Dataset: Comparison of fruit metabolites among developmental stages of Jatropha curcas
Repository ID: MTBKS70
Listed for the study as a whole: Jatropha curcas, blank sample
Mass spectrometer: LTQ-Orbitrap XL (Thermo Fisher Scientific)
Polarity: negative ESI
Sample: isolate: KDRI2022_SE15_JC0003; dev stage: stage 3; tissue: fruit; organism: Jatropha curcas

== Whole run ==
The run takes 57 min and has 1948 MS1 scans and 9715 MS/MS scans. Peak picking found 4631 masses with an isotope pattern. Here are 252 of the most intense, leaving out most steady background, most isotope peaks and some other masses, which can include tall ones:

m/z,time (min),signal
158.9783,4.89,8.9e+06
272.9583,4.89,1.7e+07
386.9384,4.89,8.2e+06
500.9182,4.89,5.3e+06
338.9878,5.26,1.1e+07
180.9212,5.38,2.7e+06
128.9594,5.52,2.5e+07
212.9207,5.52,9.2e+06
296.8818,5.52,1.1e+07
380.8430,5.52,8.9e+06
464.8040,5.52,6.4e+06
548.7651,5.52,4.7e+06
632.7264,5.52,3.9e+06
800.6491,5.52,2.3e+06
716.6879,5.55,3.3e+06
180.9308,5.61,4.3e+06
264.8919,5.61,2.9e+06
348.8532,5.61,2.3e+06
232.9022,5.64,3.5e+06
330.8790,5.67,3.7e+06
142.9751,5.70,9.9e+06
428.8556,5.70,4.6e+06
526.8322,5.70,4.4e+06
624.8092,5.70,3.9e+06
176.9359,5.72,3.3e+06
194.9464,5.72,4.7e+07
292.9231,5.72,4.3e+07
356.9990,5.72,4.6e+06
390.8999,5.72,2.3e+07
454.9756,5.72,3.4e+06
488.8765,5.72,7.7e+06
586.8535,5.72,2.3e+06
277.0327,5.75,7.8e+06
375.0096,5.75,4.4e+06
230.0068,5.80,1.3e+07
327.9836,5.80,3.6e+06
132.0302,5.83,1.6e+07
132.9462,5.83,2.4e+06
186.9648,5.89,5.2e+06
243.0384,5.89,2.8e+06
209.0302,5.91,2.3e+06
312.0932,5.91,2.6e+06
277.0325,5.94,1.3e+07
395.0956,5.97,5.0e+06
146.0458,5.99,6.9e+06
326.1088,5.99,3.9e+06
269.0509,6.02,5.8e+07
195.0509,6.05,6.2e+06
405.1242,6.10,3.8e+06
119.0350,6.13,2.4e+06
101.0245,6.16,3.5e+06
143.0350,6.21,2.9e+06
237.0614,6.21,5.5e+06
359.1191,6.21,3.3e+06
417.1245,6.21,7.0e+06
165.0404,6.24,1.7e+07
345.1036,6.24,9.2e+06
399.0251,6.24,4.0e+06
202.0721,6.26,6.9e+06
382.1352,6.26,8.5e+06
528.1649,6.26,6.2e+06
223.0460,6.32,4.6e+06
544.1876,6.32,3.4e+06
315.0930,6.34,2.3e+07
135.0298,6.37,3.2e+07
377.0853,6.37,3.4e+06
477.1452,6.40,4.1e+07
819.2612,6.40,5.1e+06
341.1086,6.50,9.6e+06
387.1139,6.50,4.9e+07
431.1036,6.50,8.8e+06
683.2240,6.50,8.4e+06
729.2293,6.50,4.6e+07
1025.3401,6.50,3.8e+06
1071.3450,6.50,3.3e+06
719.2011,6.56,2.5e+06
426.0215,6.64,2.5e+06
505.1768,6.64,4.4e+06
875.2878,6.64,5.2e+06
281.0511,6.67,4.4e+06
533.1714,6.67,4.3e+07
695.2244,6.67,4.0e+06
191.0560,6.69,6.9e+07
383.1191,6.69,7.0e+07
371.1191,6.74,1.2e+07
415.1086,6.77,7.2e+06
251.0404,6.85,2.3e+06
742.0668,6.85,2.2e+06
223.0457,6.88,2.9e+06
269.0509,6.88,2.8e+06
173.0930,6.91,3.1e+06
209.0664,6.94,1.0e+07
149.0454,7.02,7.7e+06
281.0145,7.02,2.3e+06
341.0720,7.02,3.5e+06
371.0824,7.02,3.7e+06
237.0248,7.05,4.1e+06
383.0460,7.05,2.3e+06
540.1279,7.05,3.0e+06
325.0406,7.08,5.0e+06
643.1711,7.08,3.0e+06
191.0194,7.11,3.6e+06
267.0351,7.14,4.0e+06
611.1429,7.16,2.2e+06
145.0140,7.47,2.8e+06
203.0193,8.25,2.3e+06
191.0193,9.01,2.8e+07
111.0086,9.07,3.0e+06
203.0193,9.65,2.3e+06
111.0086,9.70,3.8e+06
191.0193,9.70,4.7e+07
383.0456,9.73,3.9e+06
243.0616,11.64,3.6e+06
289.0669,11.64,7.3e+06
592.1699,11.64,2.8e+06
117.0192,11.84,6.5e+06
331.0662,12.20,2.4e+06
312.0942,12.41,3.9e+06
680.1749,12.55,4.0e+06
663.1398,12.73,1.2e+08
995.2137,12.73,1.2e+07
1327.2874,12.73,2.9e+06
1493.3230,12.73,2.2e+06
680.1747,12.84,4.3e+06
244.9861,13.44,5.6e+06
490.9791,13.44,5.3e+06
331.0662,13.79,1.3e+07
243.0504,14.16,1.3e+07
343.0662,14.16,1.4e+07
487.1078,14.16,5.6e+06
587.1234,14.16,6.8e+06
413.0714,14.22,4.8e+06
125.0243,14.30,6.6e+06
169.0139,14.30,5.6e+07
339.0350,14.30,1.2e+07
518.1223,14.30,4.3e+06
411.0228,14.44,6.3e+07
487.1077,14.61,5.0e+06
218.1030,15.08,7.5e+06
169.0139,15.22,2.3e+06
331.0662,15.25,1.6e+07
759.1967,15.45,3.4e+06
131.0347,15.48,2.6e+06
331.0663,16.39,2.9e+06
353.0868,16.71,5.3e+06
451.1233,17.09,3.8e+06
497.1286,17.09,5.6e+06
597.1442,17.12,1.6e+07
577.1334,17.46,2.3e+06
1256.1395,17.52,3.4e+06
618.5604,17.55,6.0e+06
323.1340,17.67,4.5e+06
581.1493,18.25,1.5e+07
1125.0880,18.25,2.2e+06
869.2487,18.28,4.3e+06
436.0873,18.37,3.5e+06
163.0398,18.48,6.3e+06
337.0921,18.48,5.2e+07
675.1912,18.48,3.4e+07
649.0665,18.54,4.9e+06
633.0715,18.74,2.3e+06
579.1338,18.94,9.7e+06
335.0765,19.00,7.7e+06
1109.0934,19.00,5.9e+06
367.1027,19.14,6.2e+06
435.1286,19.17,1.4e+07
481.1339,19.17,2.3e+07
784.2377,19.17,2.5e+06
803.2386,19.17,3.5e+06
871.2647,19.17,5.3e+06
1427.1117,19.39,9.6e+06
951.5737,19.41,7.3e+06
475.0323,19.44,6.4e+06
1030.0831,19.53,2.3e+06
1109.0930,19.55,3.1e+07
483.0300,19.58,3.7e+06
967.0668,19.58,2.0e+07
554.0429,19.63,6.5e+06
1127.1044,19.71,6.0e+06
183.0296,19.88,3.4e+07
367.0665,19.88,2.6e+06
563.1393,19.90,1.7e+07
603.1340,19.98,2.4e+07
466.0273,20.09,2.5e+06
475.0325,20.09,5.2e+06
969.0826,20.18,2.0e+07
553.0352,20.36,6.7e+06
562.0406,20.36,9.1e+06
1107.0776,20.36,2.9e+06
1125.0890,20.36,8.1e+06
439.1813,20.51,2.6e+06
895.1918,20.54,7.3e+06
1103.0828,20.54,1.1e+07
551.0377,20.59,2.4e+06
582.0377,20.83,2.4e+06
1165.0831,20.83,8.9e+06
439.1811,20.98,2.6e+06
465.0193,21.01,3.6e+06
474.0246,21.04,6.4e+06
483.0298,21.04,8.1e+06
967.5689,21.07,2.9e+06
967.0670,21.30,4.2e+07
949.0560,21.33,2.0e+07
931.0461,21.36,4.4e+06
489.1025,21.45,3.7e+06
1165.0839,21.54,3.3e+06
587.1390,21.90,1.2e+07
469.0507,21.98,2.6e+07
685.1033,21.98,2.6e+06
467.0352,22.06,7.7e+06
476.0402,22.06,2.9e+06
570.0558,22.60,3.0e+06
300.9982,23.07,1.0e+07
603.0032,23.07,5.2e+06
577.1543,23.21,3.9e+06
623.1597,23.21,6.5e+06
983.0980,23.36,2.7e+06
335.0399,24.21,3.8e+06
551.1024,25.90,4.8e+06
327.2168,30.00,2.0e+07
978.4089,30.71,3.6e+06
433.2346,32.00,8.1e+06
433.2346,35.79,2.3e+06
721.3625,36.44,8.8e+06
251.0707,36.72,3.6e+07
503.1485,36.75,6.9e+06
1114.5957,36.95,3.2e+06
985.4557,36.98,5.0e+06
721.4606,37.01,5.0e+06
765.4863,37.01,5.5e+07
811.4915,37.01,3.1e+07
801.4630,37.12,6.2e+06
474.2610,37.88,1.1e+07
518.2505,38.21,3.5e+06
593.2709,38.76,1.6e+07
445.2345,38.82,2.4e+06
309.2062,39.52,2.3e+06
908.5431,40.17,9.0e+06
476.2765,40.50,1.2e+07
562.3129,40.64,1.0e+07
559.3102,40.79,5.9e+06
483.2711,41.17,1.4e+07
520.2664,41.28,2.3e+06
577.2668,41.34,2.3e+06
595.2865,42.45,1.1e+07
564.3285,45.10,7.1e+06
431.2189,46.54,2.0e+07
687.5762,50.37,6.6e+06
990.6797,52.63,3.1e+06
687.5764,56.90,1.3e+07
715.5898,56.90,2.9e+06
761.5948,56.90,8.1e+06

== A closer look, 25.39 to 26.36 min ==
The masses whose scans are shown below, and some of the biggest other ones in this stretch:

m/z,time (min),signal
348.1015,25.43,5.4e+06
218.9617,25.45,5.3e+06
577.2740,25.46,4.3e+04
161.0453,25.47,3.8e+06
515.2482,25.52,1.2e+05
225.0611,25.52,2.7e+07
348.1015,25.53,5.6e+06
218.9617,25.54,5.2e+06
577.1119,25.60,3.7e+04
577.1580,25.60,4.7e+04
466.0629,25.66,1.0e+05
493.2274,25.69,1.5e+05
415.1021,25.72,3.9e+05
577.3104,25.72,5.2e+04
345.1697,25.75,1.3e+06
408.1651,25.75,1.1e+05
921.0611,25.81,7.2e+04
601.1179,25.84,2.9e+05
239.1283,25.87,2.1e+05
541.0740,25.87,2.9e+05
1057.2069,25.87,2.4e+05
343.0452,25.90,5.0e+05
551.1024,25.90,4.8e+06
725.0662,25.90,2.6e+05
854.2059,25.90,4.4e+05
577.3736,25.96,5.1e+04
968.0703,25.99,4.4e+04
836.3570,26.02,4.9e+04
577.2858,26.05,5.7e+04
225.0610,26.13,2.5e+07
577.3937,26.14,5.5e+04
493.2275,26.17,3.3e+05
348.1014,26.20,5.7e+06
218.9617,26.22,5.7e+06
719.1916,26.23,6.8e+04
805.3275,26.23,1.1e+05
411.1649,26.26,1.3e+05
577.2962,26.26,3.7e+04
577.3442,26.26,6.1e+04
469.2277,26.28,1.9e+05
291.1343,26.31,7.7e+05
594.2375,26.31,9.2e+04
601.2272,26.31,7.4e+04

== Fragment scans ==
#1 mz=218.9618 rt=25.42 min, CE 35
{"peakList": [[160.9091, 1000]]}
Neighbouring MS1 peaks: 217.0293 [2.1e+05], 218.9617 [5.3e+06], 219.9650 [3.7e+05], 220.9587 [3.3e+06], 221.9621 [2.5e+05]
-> Tentative composition C8H5Cl2O3-. Some main peaks are unassigned, so the spectrum may be mixed.

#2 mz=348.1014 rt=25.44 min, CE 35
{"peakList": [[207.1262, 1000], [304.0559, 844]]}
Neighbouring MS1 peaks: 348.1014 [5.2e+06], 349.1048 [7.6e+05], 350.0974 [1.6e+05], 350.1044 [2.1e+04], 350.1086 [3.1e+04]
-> Tentative composition C16H18N3O4S-. A better scan would help confirm this.

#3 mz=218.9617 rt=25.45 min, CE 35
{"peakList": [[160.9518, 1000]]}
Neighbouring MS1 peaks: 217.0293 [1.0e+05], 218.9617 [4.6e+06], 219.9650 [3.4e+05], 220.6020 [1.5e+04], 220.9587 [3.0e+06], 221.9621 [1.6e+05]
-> The ion is C8H5Cl2O3-. A better scan would help confirm this. Some main peaks are unassigned, so the spectrum may be mixed.

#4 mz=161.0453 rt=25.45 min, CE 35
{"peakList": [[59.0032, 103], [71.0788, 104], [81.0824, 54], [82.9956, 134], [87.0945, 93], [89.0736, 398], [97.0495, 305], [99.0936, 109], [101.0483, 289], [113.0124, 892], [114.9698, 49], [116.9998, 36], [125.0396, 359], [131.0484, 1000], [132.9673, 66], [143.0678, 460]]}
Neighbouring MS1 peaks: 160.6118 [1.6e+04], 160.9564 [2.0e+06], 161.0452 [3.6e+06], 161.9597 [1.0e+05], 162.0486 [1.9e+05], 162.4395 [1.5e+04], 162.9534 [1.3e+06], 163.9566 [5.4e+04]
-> Tentative composition C6H9O5-. A better scan would help confirm this. Some main peaks are unassigned, so the spectrum may be mixed.

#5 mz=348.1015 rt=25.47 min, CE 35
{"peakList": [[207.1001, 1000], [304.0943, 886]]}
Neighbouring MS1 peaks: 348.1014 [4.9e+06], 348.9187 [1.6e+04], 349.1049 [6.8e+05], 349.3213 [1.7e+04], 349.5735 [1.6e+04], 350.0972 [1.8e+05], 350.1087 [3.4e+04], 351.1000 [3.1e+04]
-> Tentatively Ampicillin, CC1(C)SC2C(NC(=O)C(N)c3ccccc3)C(=O)N2C1C(=O)O or a related isomer (C16H19N3O4S, [M-H]-). A better scan would help confirm this. (p = 0.56)

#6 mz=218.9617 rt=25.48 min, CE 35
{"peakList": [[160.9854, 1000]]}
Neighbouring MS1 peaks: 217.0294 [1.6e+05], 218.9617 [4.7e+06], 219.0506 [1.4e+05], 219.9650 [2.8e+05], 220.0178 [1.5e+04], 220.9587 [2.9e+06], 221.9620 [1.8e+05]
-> Tentative composition C8H5Cl2O3-. Some main peaks are unassigned, so the spectrum may be mixed.

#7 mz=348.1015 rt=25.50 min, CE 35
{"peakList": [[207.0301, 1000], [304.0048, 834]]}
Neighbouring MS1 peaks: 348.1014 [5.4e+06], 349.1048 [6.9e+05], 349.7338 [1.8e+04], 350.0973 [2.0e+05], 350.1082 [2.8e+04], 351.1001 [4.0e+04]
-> Tentatively Ampicillin, CC1(C)SC2C(NC(=O)C(N)c3ccccc3)C(=O)N2C1C(=O)O or a related isomer (C16H19N3O4S, [M-H]-). A better scan would help confirm this. (p = 0.56)

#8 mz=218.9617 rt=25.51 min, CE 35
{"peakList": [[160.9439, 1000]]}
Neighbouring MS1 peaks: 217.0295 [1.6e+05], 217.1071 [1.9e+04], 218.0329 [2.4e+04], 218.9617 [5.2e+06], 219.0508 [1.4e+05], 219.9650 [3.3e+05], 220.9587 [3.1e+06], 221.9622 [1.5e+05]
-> Tentative composition C8H5Cl2O3-. A better scan would help confirm this. Some main peaks are unassigned, so the spectrum may be mixed.

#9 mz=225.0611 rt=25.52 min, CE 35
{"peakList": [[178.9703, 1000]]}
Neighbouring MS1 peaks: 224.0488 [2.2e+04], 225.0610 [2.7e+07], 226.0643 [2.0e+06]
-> Tentative composition C7H13O8-. A better scan would help confirm this. Some main peaks are unassigned, so the spectrum may be mixed.

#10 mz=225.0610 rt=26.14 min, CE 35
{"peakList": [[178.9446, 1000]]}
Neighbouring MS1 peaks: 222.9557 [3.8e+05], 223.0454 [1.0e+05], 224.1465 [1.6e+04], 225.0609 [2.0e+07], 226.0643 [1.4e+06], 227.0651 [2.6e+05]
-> Tentative composition C7H13O8-. A better scan would help confirm this. Some main peaks are unassigned, so the spectrum may be mixed.

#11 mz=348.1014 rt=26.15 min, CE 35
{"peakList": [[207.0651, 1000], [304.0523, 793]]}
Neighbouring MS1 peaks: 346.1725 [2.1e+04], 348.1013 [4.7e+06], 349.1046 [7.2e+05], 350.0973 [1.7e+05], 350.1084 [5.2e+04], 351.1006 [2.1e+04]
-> Tentatively Ampicillin, CC1(C)SC2C(NC(=O)C(N)c3ccccc3)C(=O)N2C1C(=O)O or a related isomer (C16H19N3O4S, [M-H]-). (p = 0.64).
Structure candidates for C16H19N3O4S [M-H]-, most likely first:
0.32 Ampicillin, CC1(C)SC2C(NC(=O)C(N)c3ccccc3)C(=O)N2C1C(=O)O
0.68 none of these
Peaks:
m/z 207.0651 C11H11O4-

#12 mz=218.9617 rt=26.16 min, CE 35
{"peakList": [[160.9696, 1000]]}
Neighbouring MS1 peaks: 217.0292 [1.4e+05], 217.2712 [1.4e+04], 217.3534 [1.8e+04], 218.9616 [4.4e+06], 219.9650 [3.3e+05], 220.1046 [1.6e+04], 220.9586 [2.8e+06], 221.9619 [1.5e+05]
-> Tentative composition C8H5Cl2O3-. Some main peaks are unassigned, so the spectrum may be mixed.

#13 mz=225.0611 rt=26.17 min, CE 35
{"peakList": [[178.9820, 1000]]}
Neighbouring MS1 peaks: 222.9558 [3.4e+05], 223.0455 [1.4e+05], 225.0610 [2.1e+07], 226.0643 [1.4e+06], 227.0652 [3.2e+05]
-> Tentative composition C7H13O8-. A better scan would help confirm this. Some main peaks are unassigned, so the spectrum may be mixed.

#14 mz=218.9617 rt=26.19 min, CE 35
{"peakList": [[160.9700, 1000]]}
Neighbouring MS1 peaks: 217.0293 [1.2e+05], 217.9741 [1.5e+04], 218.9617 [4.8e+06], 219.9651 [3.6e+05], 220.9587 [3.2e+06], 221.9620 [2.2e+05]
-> Tentative composition C8H5Cl2O3-. Some main peaks are unassigned, so the spectrum may be mixed.

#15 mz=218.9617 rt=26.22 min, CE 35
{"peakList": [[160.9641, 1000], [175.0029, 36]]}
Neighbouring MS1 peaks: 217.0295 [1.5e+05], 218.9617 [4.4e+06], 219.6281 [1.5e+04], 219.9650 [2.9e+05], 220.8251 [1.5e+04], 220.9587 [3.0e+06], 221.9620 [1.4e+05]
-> The ion is C8H5Cl2O3-. A better scan would help confirm this. Some main peaks are unassigned, so the spectrum may be mixed.

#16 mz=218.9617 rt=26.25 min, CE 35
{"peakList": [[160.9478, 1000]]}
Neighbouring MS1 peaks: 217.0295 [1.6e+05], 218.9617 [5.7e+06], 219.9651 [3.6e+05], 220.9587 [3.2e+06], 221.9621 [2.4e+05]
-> Tentative composition C8H5Cl2O3-. A better scan would help confirm this. Some main peaks are unassigned, so the spectrum may be mixed.

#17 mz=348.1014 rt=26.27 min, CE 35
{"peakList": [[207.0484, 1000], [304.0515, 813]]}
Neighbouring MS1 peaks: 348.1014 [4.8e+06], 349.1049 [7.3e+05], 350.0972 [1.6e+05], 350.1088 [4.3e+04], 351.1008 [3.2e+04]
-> Tentatively Ampicillin, CC1(C)SC2C(NC(=O)C(N)c3ccccc3)C(=O)N2C1C(=O)O or a related isomer (C16H19N3O4S, [M-H]-). A better scan would help confirm this. (p = 0.56).
Peaks:
m/z 207.0484 C11H11O2S-

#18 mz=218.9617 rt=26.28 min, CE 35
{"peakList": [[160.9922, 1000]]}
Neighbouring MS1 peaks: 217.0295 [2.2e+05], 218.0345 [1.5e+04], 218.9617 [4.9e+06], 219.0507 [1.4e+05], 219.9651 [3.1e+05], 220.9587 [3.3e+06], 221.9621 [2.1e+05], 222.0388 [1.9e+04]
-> Tentative composition C8H5Cl2O3-. Some main peaks are unassigned, so the spectrum may be mixed.

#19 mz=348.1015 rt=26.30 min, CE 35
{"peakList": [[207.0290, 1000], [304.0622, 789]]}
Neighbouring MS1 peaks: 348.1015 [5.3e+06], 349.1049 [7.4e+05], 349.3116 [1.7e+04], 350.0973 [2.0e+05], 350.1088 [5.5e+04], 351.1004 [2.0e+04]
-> Tentatively Ampicillin, CC1(C)SC2C(NC(=O)C(N)c3ccccc3)C(=O)N2C1C(=O)O or a related isomer (C16H19N3O4S, [M-H]-). A better scan would help confirm this. (p = 0.56).
Peaks:
m/z 304.0622 C15H14NO4S- (CH4N2 lost)

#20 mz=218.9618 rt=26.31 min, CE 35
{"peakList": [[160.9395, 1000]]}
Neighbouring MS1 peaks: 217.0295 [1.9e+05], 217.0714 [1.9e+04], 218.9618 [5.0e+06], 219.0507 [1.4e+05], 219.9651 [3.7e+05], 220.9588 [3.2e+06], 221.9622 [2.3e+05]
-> The ion is C8H5Cl2O3-. A better scan would help confirm this. Some main peaks are unassigned, so the spectrum may be mixed.

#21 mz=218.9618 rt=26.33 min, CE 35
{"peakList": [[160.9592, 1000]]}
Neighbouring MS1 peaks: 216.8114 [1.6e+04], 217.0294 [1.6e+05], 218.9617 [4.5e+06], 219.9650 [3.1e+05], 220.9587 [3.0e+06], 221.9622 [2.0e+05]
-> The ion is C8H5Cl2O3-. A better scan would help confirm this. Some main peaks are unassigned, so the spectrum may be mixed.

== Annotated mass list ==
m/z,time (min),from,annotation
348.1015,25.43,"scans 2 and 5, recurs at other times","tentatively Ampicillin or an isomer, C16H19N3O4S [M-H]- (perhaps background, or a peak's tail)"
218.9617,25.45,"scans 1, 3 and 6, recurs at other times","tentatively C8H5Cl2O3- (the spectrum may be mixed) (perhaps background, or a peak's tail)"
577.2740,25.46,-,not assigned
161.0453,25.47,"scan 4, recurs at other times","tentatively C6H9O5- (the spectrum may be mixed) (perhaps background, or a peak's tail)"
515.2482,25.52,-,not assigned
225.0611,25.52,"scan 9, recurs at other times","tentatively C7H13O8- (the spectrum may be mixed) (perhaps background, or a peak's tail)"
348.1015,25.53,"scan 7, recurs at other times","tentatively Ampicillin or an isomer, C16H19N3O4S [M-H]- (perhaps background, or a peak's tail)"
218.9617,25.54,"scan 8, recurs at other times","tentatively C8H5Cl2O3- (the spectrum may be mixed) (perhaps background, or a peak's tail)"
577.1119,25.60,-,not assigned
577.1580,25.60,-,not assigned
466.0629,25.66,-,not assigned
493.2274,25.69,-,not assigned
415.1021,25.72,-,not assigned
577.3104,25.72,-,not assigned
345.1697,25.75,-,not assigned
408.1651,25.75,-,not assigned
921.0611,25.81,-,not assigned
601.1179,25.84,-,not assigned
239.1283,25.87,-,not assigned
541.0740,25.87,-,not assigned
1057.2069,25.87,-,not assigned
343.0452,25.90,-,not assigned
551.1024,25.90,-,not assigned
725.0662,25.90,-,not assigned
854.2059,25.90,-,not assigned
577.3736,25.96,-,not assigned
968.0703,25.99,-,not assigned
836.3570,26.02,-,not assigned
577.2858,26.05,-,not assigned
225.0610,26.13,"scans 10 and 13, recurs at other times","tentatively C7H13O8- (the spectrum may be mixed) (perhaps background, or a peak's tail)"
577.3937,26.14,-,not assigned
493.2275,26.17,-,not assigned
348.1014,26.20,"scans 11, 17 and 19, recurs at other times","tentatively Ampicillin or an isomer, C16H19N3O4S [M-H]- (perhaps background, or a peak's tail)"
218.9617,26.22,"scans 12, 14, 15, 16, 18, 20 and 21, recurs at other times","tentatively C8H5Cl2O3- (the spectrum may be mixed) (perhaps background, or a peak's tail)"
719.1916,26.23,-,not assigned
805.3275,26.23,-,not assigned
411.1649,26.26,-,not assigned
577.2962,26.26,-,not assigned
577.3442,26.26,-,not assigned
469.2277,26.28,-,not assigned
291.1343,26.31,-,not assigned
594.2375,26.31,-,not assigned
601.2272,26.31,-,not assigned